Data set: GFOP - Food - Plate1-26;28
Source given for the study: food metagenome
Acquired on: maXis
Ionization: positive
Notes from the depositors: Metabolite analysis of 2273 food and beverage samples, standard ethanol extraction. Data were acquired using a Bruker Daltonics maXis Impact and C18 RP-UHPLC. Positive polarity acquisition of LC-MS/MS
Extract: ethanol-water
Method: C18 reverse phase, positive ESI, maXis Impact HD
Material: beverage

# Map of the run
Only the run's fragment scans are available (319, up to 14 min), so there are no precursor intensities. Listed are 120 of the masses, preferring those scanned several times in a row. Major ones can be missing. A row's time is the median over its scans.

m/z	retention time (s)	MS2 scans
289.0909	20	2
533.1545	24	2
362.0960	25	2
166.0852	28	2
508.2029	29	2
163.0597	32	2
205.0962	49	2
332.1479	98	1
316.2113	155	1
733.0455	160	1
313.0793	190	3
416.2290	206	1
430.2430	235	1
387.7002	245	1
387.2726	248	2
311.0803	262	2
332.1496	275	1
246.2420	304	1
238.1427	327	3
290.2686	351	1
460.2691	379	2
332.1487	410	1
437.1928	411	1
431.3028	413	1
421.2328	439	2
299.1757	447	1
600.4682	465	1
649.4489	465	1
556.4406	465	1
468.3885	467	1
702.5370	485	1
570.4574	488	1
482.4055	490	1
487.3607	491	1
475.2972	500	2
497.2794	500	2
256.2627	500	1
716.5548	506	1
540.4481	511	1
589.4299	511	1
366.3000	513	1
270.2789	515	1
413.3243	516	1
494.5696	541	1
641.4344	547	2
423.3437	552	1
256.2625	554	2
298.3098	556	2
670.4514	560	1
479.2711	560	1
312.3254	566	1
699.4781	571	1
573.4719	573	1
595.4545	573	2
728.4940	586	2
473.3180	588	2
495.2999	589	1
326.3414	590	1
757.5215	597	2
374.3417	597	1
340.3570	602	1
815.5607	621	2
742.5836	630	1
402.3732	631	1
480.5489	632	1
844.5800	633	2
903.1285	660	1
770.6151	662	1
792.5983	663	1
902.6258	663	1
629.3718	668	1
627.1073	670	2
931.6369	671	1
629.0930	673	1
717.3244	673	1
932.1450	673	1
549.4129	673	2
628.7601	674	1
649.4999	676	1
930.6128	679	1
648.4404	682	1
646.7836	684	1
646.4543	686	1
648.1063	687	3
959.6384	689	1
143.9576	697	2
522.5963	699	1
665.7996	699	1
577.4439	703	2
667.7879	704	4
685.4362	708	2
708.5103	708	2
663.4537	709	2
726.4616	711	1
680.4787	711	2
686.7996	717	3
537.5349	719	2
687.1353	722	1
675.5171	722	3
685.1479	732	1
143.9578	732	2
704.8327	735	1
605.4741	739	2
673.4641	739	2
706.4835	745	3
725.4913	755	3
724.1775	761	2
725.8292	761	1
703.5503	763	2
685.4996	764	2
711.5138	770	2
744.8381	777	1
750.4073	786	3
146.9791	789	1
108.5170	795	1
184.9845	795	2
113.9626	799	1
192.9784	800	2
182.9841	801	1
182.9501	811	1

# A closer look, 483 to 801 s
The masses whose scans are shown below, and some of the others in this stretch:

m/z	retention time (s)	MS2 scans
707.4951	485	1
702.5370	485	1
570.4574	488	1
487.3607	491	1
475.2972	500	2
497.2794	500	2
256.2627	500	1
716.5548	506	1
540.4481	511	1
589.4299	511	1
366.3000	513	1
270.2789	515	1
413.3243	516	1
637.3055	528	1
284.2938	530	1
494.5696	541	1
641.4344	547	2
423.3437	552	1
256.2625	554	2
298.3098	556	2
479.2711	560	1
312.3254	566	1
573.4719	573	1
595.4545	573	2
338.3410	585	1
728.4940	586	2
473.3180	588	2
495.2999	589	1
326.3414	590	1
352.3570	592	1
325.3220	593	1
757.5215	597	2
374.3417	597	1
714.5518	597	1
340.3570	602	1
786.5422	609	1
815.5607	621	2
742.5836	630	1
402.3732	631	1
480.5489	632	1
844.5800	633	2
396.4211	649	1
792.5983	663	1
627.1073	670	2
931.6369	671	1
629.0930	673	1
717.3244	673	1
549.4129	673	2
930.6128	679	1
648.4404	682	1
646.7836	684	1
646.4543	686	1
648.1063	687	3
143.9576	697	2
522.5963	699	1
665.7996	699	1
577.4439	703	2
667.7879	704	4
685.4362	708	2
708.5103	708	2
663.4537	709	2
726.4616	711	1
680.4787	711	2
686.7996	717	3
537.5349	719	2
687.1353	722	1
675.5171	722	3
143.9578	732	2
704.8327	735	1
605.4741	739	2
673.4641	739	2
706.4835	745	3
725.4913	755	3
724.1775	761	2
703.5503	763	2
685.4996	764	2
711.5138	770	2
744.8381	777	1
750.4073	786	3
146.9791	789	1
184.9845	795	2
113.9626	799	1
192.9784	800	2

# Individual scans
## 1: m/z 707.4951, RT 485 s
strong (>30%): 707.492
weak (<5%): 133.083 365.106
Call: Ion formula probably C35H72NaO12+. Another ion of the same compound would help confirm this.

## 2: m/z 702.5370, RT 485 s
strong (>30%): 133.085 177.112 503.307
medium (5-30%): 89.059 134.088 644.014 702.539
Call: Ion formula probably C35H76NO12+.
Peak assignments:
- 702.539 C35H76NO12+ precursor
- 503.307 C22H47O12+ (loss of C13H29N)
- 177.112 C8H17O4+
- 133.085 C6H13O3+
- 89.059 C4H9O2+
Candidates for C35H72O12 [M+NH4]+, with the chance of each:
- 0.26 CCCCCCCCCCCCCOCCOCCOCCOCCOCCOCCOCCOCCOCCOCCOCCO
- 0.04 CCCCCCCCCCCC(C)OCCOCCOCCOCCOCCOCCOCCOCCOCCOCCOCCO (in silico)
- 0.70 something else

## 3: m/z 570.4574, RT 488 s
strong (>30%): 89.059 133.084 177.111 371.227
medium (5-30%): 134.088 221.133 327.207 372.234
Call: Ion formula probably C29H64NO9+. A better scan would help confirm this.

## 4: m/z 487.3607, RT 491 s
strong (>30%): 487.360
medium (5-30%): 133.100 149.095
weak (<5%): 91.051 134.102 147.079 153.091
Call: C25H52NaO7+; most likely C25H52O7 as [M+Na]+. No structure assigned. Another ion of the same compound would help confirm this.
Peak assignments:
- 487.360 C25H52NaO7+ precursor
- 153.091 C9H13O2+
- 149.095 C10H13O+
- 133.100 C10H13+

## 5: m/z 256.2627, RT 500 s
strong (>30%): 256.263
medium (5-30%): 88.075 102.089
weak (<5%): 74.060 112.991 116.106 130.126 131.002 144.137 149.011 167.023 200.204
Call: The ion is C16H34NO+. A better scan would help confirm this.

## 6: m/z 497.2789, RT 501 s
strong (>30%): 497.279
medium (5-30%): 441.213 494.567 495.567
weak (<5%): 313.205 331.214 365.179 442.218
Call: Ion formula probably C32H37N2O3+. A better scan would help confirm this.

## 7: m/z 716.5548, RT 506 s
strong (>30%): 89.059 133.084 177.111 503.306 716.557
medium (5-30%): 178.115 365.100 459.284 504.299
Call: Ion formula probably C36H78NO12+. A better scan would help confirm this.

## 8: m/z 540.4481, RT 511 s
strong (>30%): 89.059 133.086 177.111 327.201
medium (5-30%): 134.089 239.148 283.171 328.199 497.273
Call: C28H62NO8+; most likely C28H58O8 as [M+NH4]+. No structure assigned.
Peak assignments:
- 327.201 C14H31O8+
- 239.148 C10H23O6+
Candidates for C28H58O8 [M+NH4]+, with the chance of each:
- 0.51 CCCCCCCCCCCCCCOCCOCCOCCOCCOCCOCCOCCO
- 0.03 CCCCCCCCCCCCC(C)OCCOCCOCCOCCOCCOCCOCCO (in silico)
- 0.46 something else

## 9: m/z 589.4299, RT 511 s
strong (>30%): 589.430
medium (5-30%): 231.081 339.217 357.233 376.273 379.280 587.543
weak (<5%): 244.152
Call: Ion formula probably C30H62NaO9+. Another ion of the same compound would help confirm this.

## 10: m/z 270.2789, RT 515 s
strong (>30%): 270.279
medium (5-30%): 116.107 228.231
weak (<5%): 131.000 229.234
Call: C17H36NO+; most likely C17H35NO as [M+H]+. No structure assigned. Class: Fatty Acyls.
Peak assignments:
- 270.279 C17H36NO+ precursor
- 228.231 C14H30NO+ (loss of C3H6)
- 116.107 C6H14NO+ (loss of C11H22)
Candidates for C17H35NO [M+H]+, with the chance of each:
- 0.24 N-propyltetradecanamide, CCCCCCCCCCCCCC(=O)NCCC
- 0.08 N-undecylhexanamide, CCCCCCCCCCCNC(=O)CCCCC
- 0.68 something else

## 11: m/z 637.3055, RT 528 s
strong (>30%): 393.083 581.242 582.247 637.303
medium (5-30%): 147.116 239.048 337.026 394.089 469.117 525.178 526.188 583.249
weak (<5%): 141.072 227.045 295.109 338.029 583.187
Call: Ion formula probably C33H51O8P2+.
Peak assignments:
- 637.303 C33H51O8P2+ precursor
- 581.242 C29H43O8P2+ (loss of C4H8)
- 525.178 C25H35O8P2+ (loss of C8H16)
- 469.117 C21H27O8P2+ (loss of C12H24)
- 147.116 C11H15+
Candidates for C33H50O8P2 [M+H]+, with the chance of each:
- 0.47 CC(C)(C)c1ccc(OP2(=O)OCC3(CO2)COP(=O)(Oc2ccc(C(C)(C)C)cc2C(C)(C)C)OC3)c(C(C)(C)C)c1
- 0.53 something else

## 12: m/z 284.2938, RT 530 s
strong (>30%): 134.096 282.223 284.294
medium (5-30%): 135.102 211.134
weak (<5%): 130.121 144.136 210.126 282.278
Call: Ion formula probably C18H38NO+.

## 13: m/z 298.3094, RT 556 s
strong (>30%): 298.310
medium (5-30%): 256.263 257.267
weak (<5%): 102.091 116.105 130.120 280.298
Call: C19H40NO+; most likely C19H39NO as [M+H]+. No structure assigned.
Peak assignments:
- 298.310 C19H40NO+ precursor
- 280.298 C19H38N+ (loss of H2O)
- 256.263 C16H34NO+ (loss of C3H6)
- 102.091 C5H12NO+ (loss of C14H28)
Candidates for C19H39NO [M+H]+, with the chance of each:
- 0.15 Hexadecanoic acid propylamide, CCCCCCCCCCCCCCCC(=O)NCCC
- 0.09 Palmitoylisopropylamide, CCCCCCCCCCCCCCCC(=O)NC(C)C
- 0.76 something else

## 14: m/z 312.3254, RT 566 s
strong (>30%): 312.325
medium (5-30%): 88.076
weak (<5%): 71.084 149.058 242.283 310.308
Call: C20H42NO+; most likely C20H41NO as [M+H]+. No structure assigned.
Peak assignments:
- 312.325 C20H42NO+ precursor
- 242.283 C16H36N+ (loss of C4H6O)
- 88.076 C4H10NO+
Candidates for C20H41NO [M+H]+, with the chance of each:
- 0.36 4-hexadecylmorpholine, CCCCCCCCCCCCCCCCN1CCOCC1
- 0.64 something else

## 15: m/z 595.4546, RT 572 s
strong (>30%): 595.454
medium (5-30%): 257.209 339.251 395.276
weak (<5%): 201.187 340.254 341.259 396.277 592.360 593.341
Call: Ion formula probably C33H64NaO7+.
Peak assignments:
- 595.454 C33H64NaO7+ precursor
- 395.276 C21H40NaO5+
- 257.209 C15H29O3+

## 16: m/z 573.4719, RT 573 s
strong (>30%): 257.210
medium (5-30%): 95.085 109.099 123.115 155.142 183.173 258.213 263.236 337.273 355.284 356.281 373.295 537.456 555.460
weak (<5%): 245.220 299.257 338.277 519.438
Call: Ion formula probably C33H65O7+.
Peak assignments:
- 555.460 C33H63O6+ (loss of H2O)
- 519.438 C33H59O4+ (loss of 3 H2O)
- 373.295 C21H41O5+
- 355.284 C21H39O4+
- 299.257 C18H35O3+
- 263.236 C18H31O+
- 257.210 C15H29O3+
- 183.173 C12H23O+
- 155.142 C10H19O+
- 95.085 C7H11+

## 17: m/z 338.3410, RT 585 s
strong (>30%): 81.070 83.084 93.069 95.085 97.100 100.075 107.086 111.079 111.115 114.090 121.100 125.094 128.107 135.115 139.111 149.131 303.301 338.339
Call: A weak lead: FA 22:1 amide, C22H43NO, [M+H]+.
Peak assignments:
- 338.339 C22H44NO+ precursor
- 139.111 C9H15O+ (loss of C13H29N)
- 128.107 C7H14NO+
- 121.100 C9H13+
- 107.086 C8H11+
- 100.075 C5H10NO+
- 97.100 C7H13+
- 95.085 C7H11+
- 93.069 C7H9+
- 83.084 C6H11+
- 81.070 C6H9+

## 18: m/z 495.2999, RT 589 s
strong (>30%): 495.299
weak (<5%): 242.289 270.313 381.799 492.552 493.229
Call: The ion is C29H45NaO3P+. Another ion of the same compound would help confirm this.

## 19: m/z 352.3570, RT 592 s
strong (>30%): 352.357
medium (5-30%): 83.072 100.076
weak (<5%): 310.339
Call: Ion formula probably C23H46NO+. A better scan would help confirm this.
Peak assignments:
- 352.357 C23H46NO+ precursor
- 100.076 C5H10NO+

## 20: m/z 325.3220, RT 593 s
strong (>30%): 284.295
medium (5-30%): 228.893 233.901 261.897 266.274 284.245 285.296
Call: Candidate ion formulas, none certain: C20H41N2O+ 0.10. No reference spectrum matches.

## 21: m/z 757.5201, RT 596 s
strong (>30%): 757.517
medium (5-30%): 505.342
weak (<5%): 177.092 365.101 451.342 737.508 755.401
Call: Ion formula probably C43H75NaO7P+. Another ion of the same compound would help confirm this.

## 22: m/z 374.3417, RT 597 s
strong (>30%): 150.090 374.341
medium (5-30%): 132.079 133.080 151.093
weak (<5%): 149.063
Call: The ion is C25H44NO+. A better scan would help confirm this. Much of the strong signal is not assigned to this ion.

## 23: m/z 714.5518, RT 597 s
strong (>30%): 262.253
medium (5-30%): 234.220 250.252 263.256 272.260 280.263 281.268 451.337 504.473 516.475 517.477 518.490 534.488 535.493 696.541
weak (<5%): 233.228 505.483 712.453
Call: A weak lead: HexCer 34:2;O3, C40H75NO9, [M+H]+.
Peak assignments:
- 696.541 C40H74NO8+ (loss of H2O)
- 534.488 C34H64NO3+ (loss of C6H12O6)
- 518.490 C34H64NO2+ (loss of C6H12O7)
- 280.263 C18H34NO+
- 272.260 C16H34NO2+
- 262.253 C18H32N+
- 250.252 C17H32N+
- 233.228 C17H29+

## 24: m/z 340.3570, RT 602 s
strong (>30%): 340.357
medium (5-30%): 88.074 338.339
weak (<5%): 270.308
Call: The ion is C22H46NO+. A better scan would help confirm this.

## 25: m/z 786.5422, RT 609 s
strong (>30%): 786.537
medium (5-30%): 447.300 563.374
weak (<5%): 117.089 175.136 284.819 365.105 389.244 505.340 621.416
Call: Ion formula probably C46H77NO7P+. A better scan would help confirm this.

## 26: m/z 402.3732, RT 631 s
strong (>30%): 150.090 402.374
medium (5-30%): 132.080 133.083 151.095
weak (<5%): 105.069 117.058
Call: C27H48NO+; most likely C27H47NO as [M+H]+. No structure assigned.
Peak assignments:
- 402.374 C27H48NO+ precursor
- 150.090 C9H12NO+
- 132.080 C9H10N+
Candidates for C27H47NO [M+H]+, with the chance of each:
- 0.18 N-octadecyl-3-phenylpropanamide, CCCCCCCCCCCCCCCCCCNC(=O)CCc1ccccc1
- 0.11 CCCCCCCCCCCCCCCCCCNC(=O)c1ccc(CC)cc1 (in silico)
- 0.71 something else

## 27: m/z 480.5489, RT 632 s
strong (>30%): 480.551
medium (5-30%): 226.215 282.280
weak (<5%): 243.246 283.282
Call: Ion formula probably C33H70N+. A better scan would help confirm this.

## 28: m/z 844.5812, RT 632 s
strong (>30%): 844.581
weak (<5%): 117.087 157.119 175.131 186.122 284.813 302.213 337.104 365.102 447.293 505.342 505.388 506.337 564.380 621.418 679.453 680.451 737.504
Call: Ion formula probably C49H83NO8P+. A better scan would help confirm this.

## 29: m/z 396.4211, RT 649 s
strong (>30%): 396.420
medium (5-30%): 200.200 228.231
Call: [M+H]+ of C26H53NO; a weak lead is N-tetradecyldodecanamide, CCCCCCCCCCCCCCNC(=O)CCCCCCCCCCC or something close to it. A better scan would help confirm this.
Peak assignments:
- 396.420 C26H54NO+ precursor
- 228.231 C14H30NO+ (loss of C12H24)
- 200.200 C12H26NO+ (loss of C14H28)
Candidates for C26H53NO [M+H]+, with the chance of each:
- 0.39 N-tetradecyldodecanamide, CCCCCCCCCCCCCCNC(=O)CCCCCCCCCCC
- 0.15 N-decylhexadecanamide, CCCCCCCCCCCCCCCC(=O)NCCCCCCCCCC
- 0.03 N-octyloctadecanamide, CCCCCCCCCCCCCCCCCC(=O)NCCCCCCCC
- 0.43 something else

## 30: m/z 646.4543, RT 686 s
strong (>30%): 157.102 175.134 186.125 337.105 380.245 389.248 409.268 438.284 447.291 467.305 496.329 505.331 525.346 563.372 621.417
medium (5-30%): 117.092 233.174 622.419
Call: Fragments with one fitting formula: 157.102 C12H13+, 117.092 C6H13O2+. No formula scored well. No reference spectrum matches.

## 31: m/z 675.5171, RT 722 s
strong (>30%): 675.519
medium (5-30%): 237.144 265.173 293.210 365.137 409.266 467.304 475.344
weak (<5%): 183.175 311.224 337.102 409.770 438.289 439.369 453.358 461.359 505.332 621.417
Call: Ion formula probably C39H72NaO7+. A better scan would help confirm this.

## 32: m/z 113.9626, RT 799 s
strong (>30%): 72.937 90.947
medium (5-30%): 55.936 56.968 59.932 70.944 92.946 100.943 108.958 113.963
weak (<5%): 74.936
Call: Likely inorganic or metal-containing ion.

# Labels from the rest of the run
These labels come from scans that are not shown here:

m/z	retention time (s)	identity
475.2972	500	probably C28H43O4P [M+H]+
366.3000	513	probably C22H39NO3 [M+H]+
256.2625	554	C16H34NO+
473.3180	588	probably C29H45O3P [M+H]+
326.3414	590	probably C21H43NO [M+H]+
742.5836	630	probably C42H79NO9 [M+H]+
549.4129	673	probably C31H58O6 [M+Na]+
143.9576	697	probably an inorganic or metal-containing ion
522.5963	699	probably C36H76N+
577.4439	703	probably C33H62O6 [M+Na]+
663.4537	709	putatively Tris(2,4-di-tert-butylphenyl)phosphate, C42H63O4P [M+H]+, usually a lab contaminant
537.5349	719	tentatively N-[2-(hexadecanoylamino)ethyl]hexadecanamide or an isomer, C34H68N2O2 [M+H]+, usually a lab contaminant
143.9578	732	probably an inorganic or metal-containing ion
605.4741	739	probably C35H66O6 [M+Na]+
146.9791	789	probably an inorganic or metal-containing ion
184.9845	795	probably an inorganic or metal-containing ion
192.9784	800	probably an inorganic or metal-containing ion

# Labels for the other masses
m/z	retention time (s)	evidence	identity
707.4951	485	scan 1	tentatively C35H72NaO12+
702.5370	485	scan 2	tentatively C35H76NO12+
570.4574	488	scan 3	tentatively C29H64NO9+
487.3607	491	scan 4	probably C25H52O7 [M+Na]+
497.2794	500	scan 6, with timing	tentatively C32H37N2O3+, though it may just be [M+Na]+ of the molecule that gives 475.2972 (C28H43O4P)
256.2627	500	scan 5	probably C16H34NO+
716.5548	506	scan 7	tentatively C36H78NO12+
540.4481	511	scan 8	probably C28H58O8 [M+NH4]+
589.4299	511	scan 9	tentatively C30H62NaO9+
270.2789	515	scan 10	probably C17H35NO [M+H]+
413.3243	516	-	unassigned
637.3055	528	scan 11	tentatively C33H51O8P2+
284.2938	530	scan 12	tentatively C18H38NO+
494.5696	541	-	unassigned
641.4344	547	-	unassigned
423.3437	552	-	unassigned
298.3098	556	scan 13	probably C19H39NO [M+H]+
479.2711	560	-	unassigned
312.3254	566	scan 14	probably C20H41NO [M+H]+
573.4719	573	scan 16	tentatively C33H65O7+
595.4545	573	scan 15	tentatively C33H64NaO7+
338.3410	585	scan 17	tentatively FA 22:1 amide, C22H43NO [M+H]+, usually a lab contaminant
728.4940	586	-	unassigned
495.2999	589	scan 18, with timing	probably [M+Na]+ of the molecule that gives 473.3180 (C29H45O3P)
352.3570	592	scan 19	tentatively C23H46NO+
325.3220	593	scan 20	unassigned
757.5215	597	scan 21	tentatively C43H75NaO7P+
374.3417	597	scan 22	probably C25H44NO+ (the spectrum may be mixed)
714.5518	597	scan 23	tentatively HexCer 34:2;O3, C40H75NO9 [M+H]+
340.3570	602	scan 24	probably C22H46NO+
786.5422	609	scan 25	tentatively C46H77NO7P+
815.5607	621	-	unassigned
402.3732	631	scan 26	probably C27H47NO [M+H]+
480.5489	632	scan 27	tentatively C33H70N+
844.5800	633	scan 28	tentatively C49H83NO8P+
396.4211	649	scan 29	tentatively N-tetradecyldodecanamide or an isomer, C26H53NO [M+H]+
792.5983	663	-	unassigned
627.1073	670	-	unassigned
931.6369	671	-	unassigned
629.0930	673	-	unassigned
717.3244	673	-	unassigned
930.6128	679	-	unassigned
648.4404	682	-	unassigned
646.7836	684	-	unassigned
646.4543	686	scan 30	unassigned
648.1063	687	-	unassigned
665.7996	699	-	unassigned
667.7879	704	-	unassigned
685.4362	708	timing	probably [M+Na]+ of the molecule that gives 663.4537 (putatively Tris(2,4-di-tert-butylphenyl)phosphate), usually a lab contaminant
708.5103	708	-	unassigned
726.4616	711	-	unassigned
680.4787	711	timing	probably [M+NH4]+ of the molecule that gives 663.4537 (putatively Tris(2,4-di-tert-butylphenyl)phosphate), usually a lab contaminant
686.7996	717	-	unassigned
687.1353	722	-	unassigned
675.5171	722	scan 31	tentatively C39H72NaO7+
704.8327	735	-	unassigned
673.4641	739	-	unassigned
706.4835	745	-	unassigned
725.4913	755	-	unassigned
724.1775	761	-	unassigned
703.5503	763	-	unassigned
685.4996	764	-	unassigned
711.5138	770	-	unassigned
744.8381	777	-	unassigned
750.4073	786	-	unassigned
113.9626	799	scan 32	probably an inorganic or metal-containing ion

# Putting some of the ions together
- At 588 s, 2 masses probably come from one molecule, C29H45O3P: 473.3180 [M+H]+ and 495.2999 [M+Na]+.
- At 709 s, 3 masses probably come from one molecule, putatively Tris(2,4-di-tert-butylphenyl)phosphate (C42H63O4P), usually a lab contaminant: 663.4537 [M+H]+, 685.4362 [M+Na]+ and 680.4787 [M+NH4]+.